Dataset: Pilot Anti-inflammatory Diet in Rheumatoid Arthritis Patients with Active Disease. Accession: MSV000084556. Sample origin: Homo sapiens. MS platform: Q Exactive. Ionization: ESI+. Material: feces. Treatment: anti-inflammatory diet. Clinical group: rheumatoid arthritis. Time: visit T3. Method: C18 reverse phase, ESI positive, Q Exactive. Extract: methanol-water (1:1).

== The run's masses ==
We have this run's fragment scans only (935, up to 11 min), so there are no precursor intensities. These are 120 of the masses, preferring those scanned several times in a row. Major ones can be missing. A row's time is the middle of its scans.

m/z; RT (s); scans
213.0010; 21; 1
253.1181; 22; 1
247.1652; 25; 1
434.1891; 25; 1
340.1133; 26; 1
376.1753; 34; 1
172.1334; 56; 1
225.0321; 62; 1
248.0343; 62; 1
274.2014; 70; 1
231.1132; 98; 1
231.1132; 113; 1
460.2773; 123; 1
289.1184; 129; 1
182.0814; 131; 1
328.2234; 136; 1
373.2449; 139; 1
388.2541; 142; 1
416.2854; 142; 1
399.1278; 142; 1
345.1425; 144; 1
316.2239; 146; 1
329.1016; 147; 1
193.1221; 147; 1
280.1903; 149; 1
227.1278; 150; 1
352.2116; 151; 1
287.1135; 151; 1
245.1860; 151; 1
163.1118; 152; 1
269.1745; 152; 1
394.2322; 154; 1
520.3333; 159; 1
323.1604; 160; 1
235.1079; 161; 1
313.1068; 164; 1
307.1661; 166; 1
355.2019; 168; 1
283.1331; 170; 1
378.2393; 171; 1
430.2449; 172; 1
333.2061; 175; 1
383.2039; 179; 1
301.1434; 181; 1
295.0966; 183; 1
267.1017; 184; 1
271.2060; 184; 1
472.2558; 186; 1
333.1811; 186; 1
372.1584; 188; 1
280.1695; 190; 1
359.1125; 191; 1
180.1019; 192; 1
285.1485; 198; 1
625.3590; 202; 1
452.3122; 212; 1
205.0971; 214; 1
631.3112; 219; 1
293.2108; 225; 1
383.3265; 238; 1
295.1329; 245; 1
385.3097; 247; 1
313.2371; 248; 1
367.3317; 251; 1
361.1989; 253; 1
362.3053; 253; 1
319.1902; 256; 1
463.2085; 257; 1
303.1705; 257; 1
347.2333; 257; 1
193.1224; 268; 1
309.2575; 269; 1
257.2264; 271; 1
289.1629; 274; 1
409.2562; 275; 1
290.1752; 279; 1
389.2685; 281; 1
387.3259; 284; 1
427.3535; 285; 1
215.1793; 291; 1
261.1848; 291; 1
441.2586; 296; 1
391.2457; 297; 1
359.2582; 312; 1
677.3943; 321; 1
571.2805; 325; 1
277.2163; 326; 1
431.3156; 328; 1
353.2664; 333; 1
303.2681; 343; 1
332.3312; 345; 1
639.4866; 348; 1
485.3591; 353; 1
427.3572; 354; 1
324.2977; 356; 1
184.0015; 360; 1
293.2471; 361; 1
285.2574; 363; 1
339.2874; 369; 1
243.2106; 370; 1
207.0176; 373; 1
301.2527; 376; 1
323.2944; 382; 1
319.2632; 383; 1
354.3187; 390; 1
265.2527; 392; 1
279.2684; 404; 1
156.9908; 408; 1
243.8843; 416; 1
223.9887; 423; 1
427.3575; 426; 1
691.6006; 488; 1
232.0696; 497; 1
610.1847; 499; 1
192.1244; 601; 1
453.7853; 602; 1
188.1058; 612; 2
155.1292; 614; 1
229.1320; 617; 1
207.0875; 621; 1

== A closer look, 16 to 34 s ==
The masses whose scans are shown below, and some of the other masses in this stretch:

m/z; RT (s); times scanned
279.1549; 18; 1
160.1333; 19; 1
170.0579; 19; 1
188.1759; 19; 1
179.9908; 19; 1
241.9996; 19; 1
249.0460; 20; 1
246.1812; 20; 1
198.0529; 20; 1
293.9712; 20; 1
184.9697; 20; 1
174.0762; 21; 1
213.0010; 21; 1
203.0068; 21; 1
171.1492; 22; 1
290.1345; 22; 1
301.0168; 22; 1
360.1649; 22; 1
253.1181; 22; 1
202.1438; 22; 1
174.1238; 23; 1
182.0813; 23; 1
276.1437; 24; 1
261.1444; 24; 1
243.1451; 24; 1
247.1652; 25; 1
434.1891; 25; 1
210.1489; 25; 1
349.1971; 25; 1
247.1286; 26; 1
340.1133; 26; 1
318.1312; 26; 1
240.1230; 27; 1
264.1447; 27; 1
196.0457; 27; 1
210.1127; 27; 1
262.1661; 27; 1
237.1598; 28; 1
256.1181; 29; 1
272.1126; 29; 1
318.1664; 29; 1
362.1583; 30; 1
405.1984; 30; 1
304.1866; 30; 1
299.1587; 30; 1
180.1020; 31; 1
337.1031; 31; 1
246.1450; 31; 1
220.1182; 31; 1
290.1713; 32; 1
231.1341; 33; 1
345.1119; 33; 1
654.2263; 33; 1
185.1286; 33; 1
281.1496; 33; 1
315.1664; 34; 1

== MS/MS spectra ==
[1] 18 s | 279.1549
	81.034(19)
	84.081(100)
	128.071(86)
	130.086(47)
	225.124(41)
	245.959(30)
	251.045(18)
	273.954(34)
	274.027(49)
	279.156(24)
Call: [M+H]+ of C11H22N2O6; best candidate, uncertain: NC(CCCCNCC(=O)C(O)C(O)CO)C(=O)O. (p = 0.54).
Peak assignments: 279.156 precursor; 225.124 C11H17N2O3+ (3 H2O lost); 130.086 C6H12NO2+; 128.071 C6H10NO2+; 84.081 C5H10N+; 81.034 C5H5O+
Ranked candidates for C11H22N2O6 [M+H]+: NC(CCCCNCC(=O)C(O)C(O)CO)C(=O)O, p=0.54; NC(CCCCNCC1(O)OCC(O)C1O)C(=O)O, p=0.06; not listed, p=0.40

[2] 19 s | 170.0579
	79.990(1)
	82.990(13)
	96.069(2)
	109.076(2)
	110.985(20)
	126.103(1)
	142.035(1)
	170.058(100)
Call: Losses from the precursor: C3H9N to 110.985. Ranked ion formulas (unconfirmed): C4H13NO4P+ 0.48.

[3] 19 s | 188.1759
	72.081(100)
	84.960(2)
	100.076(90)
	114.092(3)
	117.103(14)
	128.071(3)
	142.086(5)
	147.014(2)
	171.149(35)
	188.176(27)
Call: [M+H]+ of N1-Acetylspermidine (C9H21N3O); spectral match. N(CCCNCCCCN)C(C)=O.
Peak assignments: 188.176 precursor; 171.149 C9H19N2O+ (NH3 lost); 117.103 C5H13N2O+ from *NCCCNC(C)=O; 114.092 C6H12NO+ (C3H10N2 lost); 100.076 C5H10NO+ from *CCCNC(C)=O; 72.081 C4H10N+ from *CCCCN

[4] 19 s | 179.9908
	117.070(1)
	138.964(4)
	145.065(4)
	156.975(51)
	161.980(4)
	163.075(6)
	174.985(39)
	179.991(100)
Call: Likely inorganic or metal-containing ion. This scan alone may not settle the call. (p = 0.78)

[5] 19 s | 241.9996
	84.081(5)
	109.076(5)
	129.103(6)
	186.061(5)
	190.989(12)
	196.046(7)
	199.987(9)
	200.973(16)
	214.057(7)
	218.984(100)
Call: Likely inorganic or metal-containing ion. (p = 0.80)

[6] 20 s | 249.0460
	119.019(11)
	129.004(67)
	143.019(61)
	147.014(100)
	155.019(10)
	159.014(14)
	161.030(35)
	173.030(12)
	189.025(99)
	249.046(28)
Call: Losses from the precursor: C2H4O2 to 189.025.

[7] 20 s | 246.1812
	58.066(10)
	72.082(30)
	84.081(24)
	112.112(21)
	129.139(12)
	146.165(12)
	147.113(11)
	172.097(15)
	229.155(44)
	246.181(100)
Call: Likely formula C11H23N3O3 ([M+H]+, ion C11H24N3O3+). (p = 0.96). Likely class: Carboxylic acids and derivatives.
Peak assignments: 246.181 precursor; 229.155 C11H21N2O3+ (NH3 lost); 172.097 C8H14NO3+ (C3H10N2 lost); 147.113 C6H15N2O2+ (C5H9NO lost); 146.165 C7H20N3+; 129.139 C7H17N2+; 112.112 C7H14N+; 84.081 C5H10N+; 72.082 C4H10N+; 58.066 C3H8N+
Ranked candidates for C11H23N3O3 [M+H]+: N8-succinylspermidine, NCCCNCCCCNC(=O)CCC(=O)O, p=0.45; not listed, p=0.55

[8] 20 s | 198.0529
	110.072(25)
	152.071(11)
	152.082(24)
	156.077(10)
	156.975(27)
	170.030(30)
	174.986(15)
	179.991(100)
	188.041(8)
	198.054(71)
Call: By mass alone: 110.072 C5H8N3+.

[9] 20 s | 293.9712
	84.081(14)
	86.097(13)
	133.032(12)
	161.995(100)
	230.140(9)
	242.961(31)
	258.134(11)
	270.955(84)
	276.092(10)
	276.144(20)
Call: By mass alone: 86.097 C5H12N+, 84.081 C5H10N+.

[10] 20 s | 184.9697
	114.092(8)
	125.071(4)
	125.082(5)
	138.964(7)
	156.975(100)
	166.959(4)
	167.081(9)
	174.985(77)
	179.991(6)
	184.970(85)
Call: Likely inorganic or metal-containing ion. (p = 0.80)

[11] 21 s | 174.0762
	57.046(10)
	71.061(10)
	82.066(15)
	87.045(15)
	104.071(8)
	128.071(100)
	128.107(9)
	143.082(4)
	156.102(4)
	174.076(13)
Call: Likely formula C7H11NO4 ([M+H]+, ion C7H12NO4+). (p = 0.95). Likely class: Carboxylic acids and derivatives.
Peak assignments: 174.076 precursor; 128.071 C6H10NO2+ (CH2O2 lost); 104.071 C4H10NO2+ (C3H2O2 lost); 87.045 C4H7O2+ (C3H5NO2 lost); 82.066 C5H8N+ (C2H4O4 lost)
Ranked candidates for C7H11NO4 [M+H]+: CC(=O)C(=O)NCCCC(=O)O (in silico), p=0.13; 2,6-Piperidinedicarboxylic acid, O=C(O)C1CCCC(C(=O)O)N1, p=0.05; not listed, p=0.82

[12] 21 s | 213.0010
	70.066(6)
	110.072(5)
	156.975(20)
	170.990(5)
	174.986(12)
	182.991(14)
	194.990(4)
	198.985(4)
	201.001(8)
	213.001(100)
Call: Losses from the precursor: H2O to 194.990, CH2O to 182.991, C2H2O to 170.990.

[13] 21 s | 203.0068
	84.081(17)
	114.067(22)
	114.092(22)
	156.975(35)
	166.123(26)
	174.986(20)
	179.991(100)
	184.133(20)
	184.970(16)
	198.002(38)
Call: Unknown.

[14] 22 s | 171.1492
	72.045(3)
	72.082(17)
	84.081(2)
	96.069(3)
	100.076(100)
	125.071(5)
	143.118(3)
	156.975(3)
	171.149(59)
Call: Elutes with scan 3, and the two masses fit one molecule, C9H21N3O, as [M+H]+ there and [M+H-NH3]+ here. That would make the ion C9H19N2O+.
Peak assignments: 171.149 precursor; 100.076 C5H10NO+ (C4H9N lost); 72.082 C4H10N+ (C5H9NO lost)
Ranked candidates for C9H18N2O [M+H]+: N-(3-pyrrolidin-1-ylpropyl)acetamide, CC(=O)NCCCN1CCCC1 (in silico), p=0.11; not listed, p=0.89

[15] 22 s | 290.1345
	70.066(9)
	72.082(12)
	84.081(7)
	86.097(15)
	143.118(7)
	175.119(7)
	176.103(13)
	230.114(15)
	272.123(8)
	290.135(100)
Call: Best ion formula, uncertain: C11H20N3O6+. This scan alone may not settle the call. (p = 0.76).
Peak assignments: 290.135 precursor; 230.114 C9H16N3O4+ (C2H4O2 lost); 176.103 C6H14N3O3+; 143.118 C7H15N2O+; 86.097 C5H12N+; 84.081 C5H10N+; 72.082 C4H10N+; 70.066 C4H8N+

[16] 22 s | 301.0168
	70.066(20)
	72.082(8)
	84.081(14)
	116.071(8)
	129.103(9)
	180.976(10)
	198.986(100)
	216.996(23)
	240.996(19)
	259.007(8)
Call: Losses from the precursor: C2H4O2 to 240.996. By mass alone: 84.081 C5H10N+, 70.066 C4H8N+.

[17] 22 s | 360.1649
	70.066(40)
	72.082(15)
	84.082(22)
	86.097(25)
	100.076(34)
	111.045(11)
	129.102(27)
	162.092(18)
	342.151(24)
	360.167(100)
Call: Best ion formula, uncertain: C16H26NO8+. This ion alone may not settle the call. (p = 0.71).
Peak assignments: 360.167 precursor; 162.092 C10H12NO+; 111.045 C6H7O2+; 100.076 C5H10NO+; 86.097 C5H12N+; 84.082 C5H10N+; 72.082 C4H10N+; 70.066 C4H8N+

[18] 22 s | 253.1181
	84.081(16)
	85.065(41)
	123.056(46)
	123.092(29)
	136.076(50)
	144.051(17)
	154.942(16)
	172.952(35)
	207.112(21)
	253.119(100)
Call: Likely formula C12H16N2O4 ([M+H]+, ion C12H17N2O4+). (p = 0.80).
Peak assignments: 253.119 precursor; 136.076 C8H10NO+; 123.092 C7H11N2+; 123.056 C6H7N2O+; 85.065 C5H9O+; 84.081 C5H10N+

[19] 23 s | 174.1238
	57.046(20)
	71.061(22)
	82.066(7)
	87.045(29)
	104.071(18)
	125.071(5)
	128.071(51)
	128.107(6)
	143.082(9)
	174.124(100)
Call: Likely formula C7H15N3O2 ([M+H]+, ion C7H16N3O2+). (p = 0.95).
Peak assignments: 174.124 precursor; 143.082 C6H11N2O2+ (CH5N lost); 128.071 C6H10NO2+ (CH6N2 lost); 125.071 C6H9N2O+; 104.071 C4H10NO2+ (C3H6N2 lost); 87.045 C4H7O2+ (C3H9N3 lost); 82.066 C5H8N+ (C2H8N2O2 lost); 71.061 C3H7N2+; 57.046 C2H5N2+
Ranked candidates for C7H15N3O2 [M+H]+: CN=C(NC)NCCCC(=O)O (in silico), p=0.22; not listed, p=0.78

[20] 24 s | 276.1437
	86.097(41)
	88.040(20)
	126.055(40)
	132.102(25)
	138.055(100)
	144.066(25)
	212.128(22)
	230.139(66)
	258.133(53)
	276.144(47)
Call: Ion formula C12H22NO6+; adduct and structure open. (p = 1.00). Likely class: Carboxylic acids and derivatives.
Peak assignments: 276.144 precursor; 230.139 C11H20NO4+ (CH2O2 lost); 212.128 C11H18NO3+ (CH2O2 + H2O lost); 144.066 C6H10NO3+; 138.055 C7H8NO2+; 132.102 C6H14NO2+; 126.055 C6H8NO2+; 88.040 C3H6NO2+; 86.097 C5H12N+
Ranked candidates for C12H23NO7 [M+H-H2O]+: CC(C)CC(NC(C=O)C(O)C(O)C(O)CO)C(=O)O, p=0.25; CC(C)CC(NCC(=O)C(O)C(O)C(O)CO)C(=O)O, p=0.06; not listed, p=0.69

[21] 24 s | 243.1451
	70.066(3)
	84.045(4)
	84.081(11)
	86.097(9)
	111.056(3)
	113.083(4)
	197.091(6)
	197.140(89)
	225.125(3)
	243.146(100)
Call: Likely formula C10H18N4O3 ([M+H]+, ion C10H19N4O3+). (p = 0.79). Likely class: Carboxylic acids and derivatives.
Peak assignments: 243.146 precursor; 197.140 C9H17N4O+ (CH2O2 lost); 113.083 C4H9N4+; 86.097 C5H12N+; 84.081 C5H10N+; 84.045 C4H6NO+

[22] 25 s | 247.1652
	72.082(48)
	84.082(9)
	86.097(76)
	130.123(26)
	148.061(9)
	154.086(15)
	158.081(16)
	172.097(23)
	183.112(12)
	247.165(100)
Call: Ion formula C11H23N2O4+; adduct and structure open. (p = 1.00).
Peak assignments: 247.165 precursor; 183.112 C9H15N2O2+; 172.097 C8H14NO3+ (C3H9NO lost); 158.081 C7H12NO3+ (C4H11NO lost); 154.086 C8H12NO2+; 148.061 C5H10NO4+ (C6H13N lost); 130.123 C7H16NO+; 86.097 C5H12N+; 84.082 C5H10N+; 72.082 C4H10N+

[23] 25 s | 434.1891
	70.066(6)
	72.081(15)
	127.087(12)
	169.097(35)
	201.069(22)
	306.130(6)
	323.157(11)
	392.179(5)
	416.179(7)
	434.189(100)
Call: Likely formula C17H31N5O4S2 ([M+H]+, ion C17H32N5O4S2+). (p = 0.87).
Peak assignments: 434.189 precursor; 416.179 C17H30N5O3S2+ (H2O lost); 392.179 C15H30N5O3S2+ (C2H2O lost); 323.157 C12H27N4O2S2+; 306.130 C12H24N3O2S2+; 201.069 C8H13N2O2S+; 169.097 C8H13N2O2+; 127.087 C6H11N2O+; 72.081 C4H10N+; 70.066 C4H8N+

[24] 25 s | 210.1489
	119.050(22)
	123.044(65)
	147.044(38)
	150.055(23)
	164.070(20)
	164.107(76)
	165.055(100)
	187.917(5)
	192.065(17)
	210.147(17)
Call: Best ion formula, uncertain: C12H20NO2+.

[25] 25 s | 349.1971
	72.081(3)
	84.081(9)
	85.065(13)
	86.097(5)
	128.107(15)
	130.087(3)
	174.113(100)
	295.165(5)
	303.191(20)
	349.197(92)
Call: Likely formula C15H28N2O7 ([M+H]+, ion C15H29N2O7+). (p = 0.89). Likely class: Carboxylic acids and derivatives.
Peak assignments: 349.197 precursor; 303.191 C14H27N2O5+ (CH2O2 lost); 295.165 C15H23N2O4+ (3 H2O lost); 174.113 C8H16NO3+; 128.107 C7H14NO+; 86.097 C5H12N+; 85.065 C5H9O+; 84.081 C5H10N+

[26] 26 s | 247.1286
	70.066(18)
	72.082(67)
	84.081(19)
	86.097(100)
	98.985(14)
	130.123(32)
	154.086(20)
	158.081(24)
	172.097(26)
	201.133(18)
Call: Likely formula C10H18N2O5 ([M+H]+, ion C10H19N2O5+). (p = 0.98). Likely class: Carboxylic acids and derivatives.
Peak assignments: 172.097 C8H14NO3+ (C2H5NO2 lost); 158.081 C7H12NO3+ (C3H7NO2 lost); 154.086 C8H12NO2+ (C2H7NO3 lost); 130.123 C7H16NO+; 86.097 C5H12N+; 84.081 C5H10N+; 72.082 C4H10N+; 70.066 C4H8N+
Ranked candidates for C10H18N2O5 [M+H]+: gamma-glutamylvaline, CC(C)C(NC(=O)CCC(N)C(=O)O)C(=O)O, p=0.07; H-glu-val-oh, CC(C)C(NC(=O)C(N)CCC(=O)O)C(=O)O, p=0.05; not listed, p=0.88

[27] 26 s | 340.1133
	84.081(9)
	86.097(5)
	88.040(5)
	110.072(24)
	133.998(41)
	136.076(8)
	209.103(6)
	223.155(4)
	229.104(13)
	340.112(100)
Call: By mass alone: 136.076 C8H10NO+, 110.072 C5H8N3+, 88.040 C3H6NO2+, 86.097 C5H12N+, 84.081 C5H10N+.

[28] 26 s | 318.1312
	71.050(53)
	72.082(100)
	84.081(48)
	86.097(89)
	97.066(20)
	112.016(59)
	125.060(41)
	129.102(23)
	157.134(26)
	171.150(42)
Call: By mass alone: 171.150 C9H19N2O+, 157.134 C8H17N2O+, 129.102 C6H13N2O+, 125.060 C7H9O2+, 97.066 C6H9O+, 86.097 C5H12N+, 84.081 C5H10N+, 72.082 C4H10N+.

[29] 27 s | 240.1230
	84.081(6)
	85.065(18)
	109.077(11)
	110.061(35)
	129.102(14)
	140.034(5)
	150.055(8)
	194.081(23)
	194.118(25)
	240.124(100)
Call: Likely formula C12H17NO4 ([M+H]+, ion C12H18NO4+). (p = 0.83).
Peak assignments: 240.124 precursor; 194.118 C11H16NO2+ (CH2O2 lost); 194.081 C10H12NO3+ (C2H6O lost); 150.055 C8H8NO2+ (C4H10O2 lost); 140.034 C6H6NO3+; 110.061 C6H8NO+; 85.065 C5H9O+; 84.081 C5H10N+

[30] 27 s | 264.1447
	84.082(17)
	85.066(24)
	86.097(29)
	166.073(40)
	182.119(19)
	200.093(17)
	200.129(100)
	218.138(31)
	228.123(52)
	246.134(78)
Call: Likely formula C11H21NO6 ([M+H]+, ion C11H22NO6+). (p = 0.90). Likely class: Carboxylic acids and derivatives.
Peak assignments: 246.134 C11H20NO5+ (H2O lost); 228.123 C11H18NO4+ (2 H2O lost); 218.138 C10H20NO4+ (CH2O2 lost); 200.129 C10H18NO3+ (CH2O2 + H2O lost); 200.093 C9H14NO4+; 182.119 C10H16NO2+; 86.097 C5H12N+; 85.066 C5H9O+; 84.082 C5H10N+
Ranked candidates for C11H21NO6 [M+H]+: CC(C)CC(NCC(=O)C(O)C(O)CO)C(=O)O, p=0.19; CC(C)CC(NCC1(O)OCC(O)C1O)C(=O)O (in silico), p=0.06; not listed, p=0.75

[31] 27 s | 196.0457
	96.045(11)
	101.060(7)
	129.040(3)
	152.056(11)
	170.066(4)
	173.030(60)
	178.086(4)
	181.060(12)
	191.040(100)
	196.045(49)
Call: Losses from the precursor: CO2 to 152.056.

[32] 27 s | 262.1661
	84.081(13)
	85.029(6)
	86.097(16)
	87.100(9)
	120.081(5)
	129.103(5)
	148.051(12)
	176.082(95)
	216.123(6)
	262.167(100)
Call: Best ion formula, uncertain: C12H24NO5+. The call may need more than this one scan.

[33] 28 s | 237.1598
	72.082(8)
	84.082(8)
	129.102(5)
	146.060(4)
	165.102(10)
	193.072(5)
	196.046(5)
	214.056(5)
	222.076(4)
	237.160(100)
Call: Best ion formula, uncertain: C13H21N2O2+. (p = 0.84).
Peak assignments: 237.160 precursor; 165.102 C9H13N2O+ (C4H8O lost); 129.102 C6H13N2O+; 84.082 C5H10N+; 72.082 C4H10N+

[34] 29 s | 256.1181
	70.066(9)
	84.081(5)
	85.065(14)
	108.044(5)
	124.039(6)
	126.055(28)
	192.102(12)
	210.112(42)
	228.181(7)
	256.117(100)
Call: Likely formula C12H17NO5 ([M+H]+, ion C12H18NO5+). (p = 0.85).
Peak assignments: 256.117 precursor; 192.102 C11H14NO2+ (CH2O2 + H2O lost); 126.055 C6H8NO2+; 124.039 C6H6NO2+; 108.044 C6H6NO+; 85.065 C5H9O+; 84.081 C5H10N+; 70.066 C4H8N+

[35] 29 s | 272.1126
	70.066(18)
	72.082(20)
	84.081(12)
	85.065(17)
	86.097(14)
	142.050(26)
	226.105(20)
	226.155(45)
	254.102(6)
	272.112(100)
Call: Likely formula C12H17NO6 ([M+H]+, ion C12H18NO6+). (p = 0.88). Likely class: Benzene and substituted derivatives. This scan alone may not settle the call.
Peak assignments: 272.112 precursor; 254.102 C12H16NO5+ (H2O lost); 142.050 C6H8NO3+; 86.097 C5H12N+; 85.065 C5H9O+; 84.081 C5H10N+; 72.082 C4H10N+; 70.066 C4H8N+

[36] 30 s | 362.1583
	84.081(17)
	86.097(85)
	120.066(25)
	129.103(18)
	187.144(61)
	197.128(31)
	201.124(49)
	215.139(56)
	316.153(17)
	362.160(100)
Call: Losses from the precursor: CH2O2 to 316.153. By mass alone: 129.103 C6H13N2O+, 120.066 C4H10NO3+, 86.097 C5H12N+, 84.081 C5H10N+.

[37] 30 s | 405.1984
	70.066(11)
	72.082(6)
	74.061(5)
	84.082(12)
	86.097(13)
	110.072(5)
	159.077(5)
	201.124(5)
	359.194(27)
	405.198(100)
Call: [M+H]+ of C16H28N4O8; best candidate, uncertain: DOTA, O=C(O)CN1CCN(CC(=O)O)CCN(CC(=O)O)CCN(CC(=O)O)CC1. (p = 0.52).
Peak assignments: 405.198 precursor; 359.194 C15H27N4O6+ (CH2O2 lost); 201.124 C9H17N2O3+; 159.077 C6H11N2O3+; 110.072 C5H8N3+; 86.097 C5H12N+; 84.082 C5H10N+; 74.061 C3H8NO+; 72.082 C4H10N+; 70.066 C4H8N+
Ranked candidates for C16H28N4O8 [M+H]+: DOTA, O=C(O)CN1CCN(CC(=O)O)CCN(CC(=O)O)CCN(CC(=O)O)CC1, p=0.52; not listed, p=0.48

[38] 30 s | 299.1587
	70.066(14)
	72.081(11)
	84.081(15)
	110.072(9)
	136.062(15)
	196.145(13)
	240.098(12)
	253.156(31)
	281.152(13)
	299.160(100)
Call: By mass alone: 136.062 C5H6N5+, 110.072 C5H8N3+, 84.081 C5H10N+, 72.081 C4H10N+, 70.066 C4H8N+.

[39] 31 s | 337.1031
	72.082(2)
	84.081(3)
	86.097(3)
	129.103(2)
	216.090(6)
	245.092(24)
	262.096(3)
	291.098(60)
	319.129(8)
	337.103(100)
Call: Best ion formula, uncertain: C15H17N2O7+. (p = 0.66).
Peak assignments: 337.103 precursor; 291.098 C14H15N2O5+ (CH2O2 lost); 245.092 C13H13N2O3+ (C2H4O4 lost); 216.090 C12H12N2O2+•; 86.097 C5H12N+; 84.081 C5H10N+

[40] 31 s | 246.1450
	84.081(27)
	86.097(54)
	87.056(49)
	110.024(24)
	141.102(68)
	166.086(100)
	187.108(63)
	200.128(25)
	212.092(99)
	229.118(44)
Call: Likely formula C10H19N3O4 ([M+H]+, ion C10H20N3O4+). (p = 0.96). Likely class: Carboxylic acids and derivatives.
Peak assignments: 229.118 C10H17N2O4+ (NH3 lost); 187.108 C8H15N2O3+ (C2H5NO lost); 166.086 C9H12NO2+; 141.102 C7H13N2O+; 110.024 C5H4NO2+; 87.056 C3H7N2O+; 86.097 C5H12N+; 84.081 C5H10N+
Ranked candidates for C10H19N3O4 [M+H]+: Asparaginyl-Isoleucine, CCC(C)C(NC(=O)C(N)CC(N)=O)C(=O)O, p=0.18; Asn-Leu, CC(C)CC(NC(=O)C(N)CC(N)=O)C(=O)O, p=0.04; not listed, p=0.78

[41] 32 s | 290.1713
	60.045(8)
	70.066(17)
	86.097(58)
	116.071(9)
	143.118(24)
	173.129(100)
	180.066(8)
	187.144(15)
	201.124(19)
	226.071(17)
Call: Likely formula C12H23N3O5 ([M+H]+, ion C12H24N3O5+). (p = 0.93).
Peak assignments: 201.124 C9H17N2O3+ (C3H7NO2 lost); 187.144 C9H19N2O2+; 180.066 C9H10NO3+; 173.129 C8H17N2O2+; 143.118 C7H15N2O+; 116.071 C5H10NO2+; 86.097 C5H12N+; 70.066 C4H8N+; 60.045 C2H6NO+
Ranked candidates for C12H23N3O5 [M+H]+: Gly-Thr-Ile, CCC(C)C(NC(=O)C(NC(=O)CN)C(C)O)C(=O)O, p=0.08; Ser-Ala-Ile, CCC(C)C(NC(=O)C(C)NC(=O)C(N)CO)C(=O)O, p=0.04; Gly-Ile-Thr, CCC(C)C(NC(=O)CN)C(=O)NC(C(=O)O)C(C)O, p=0.04; not listed, p=0.84

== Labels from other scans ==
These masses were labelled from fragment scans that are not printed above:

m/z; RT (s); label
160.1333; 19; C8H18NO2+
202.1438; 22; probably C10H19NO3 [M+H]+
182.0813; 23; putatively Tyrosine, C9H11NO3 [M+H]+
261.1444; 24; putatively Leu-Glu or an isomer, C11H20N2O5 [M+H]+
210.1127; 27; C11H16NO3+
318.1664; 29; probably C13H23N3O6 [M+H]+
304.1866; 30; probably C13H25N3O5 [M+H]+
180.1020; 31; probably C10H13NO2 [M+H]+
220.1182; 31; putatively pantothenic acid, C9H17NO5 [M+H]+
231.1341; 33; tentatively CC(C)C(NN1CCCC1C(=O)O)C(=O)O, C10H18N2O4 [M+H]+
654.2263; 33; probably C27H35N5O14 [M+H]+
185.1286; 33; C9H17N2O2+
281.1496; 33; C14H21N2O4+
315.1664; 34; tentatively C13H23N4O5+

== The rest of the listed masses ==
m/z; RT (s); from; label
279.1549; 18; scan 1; tentatively NC(CCCCNCC(=O)C(O)C(O)CO)C(=O)O, C11H22N2O6 [M+H]+
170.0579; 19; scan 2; no label
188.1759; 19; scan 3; putatively N1-Acetylspermidine, C9H21N3O [M+H]+
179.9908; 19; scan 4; probably an inorganic or metal-containing ion
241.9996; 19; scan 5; probably an inorganic or metal-containing ion
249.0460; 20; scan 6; no label
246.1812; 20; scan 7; probably C11H23N3O3 [M+H]+
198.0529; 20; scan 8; no label
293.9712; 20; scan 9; no label
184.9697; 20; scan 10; probably an inorganic or metal-containing ion
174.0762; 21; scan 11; probably C7H11NO4 [M+H]+
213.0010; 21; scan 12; no label
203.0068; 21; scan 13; no label
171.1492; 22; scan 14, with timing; probably [M+H-NH3]+ of the molecule that gives 188.1759 (putatively N1-Acetylspermidine)
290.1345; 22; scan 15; tentatively C11H20N3O6+
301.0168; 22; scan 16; no label
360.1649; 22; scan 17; tentatively C16H26NO8+
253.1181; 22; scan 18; probably C12H16N2O4 [M+H]+
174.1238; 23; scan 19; probably C7H15N3O2 [M+H]+
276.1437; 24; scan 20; C12H22NO6+
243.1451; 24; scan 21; probably C10H18N4O3 [M+H]+
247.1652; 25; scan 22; C11H23N2O4+
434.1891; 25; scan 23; probably C17H31N5O4S2 [M+H]+
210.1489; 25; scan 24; tentatively C12H20NO2+
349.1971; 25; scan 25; probably C15H28N2O7 [M+H]+
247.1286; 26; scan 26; probably C10H18N2O5 [M+H]+
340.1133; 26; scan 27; no label
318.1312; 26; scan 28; no label
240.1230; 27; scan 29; probably C12H17NO4 [M+H]+
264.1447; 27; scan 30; probably C11H21NO6 [M+H]+
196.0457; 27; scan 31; no label
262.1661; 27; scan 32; tentatively C12H24NO5+
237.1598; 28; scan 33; tentatively C13H21N2O2+
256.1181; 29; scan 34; probably C12H17NO5 [M+H]+
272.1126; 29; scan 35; probably C12H17NO6 [M+H]+
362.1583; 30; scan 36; no label
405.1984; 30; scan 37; tentatively DOTA, C16H28N4O8 [M+H]+
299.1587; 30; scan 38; no label
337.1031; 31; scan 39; tentatively C15H17N2O7+
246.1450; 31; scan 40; probably C10H19N3O4 [M+H]+
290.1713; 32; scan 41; probably C12H23N3O5 [M+H]+
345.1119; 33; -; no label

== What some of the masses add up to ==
- At 19 s, 2 masses probably come from one molecule, putatively N1-Acetylspermidine (C9H21N3O): 188.1759 [M+H]+ and 171.1492 [M+H-NH3]+.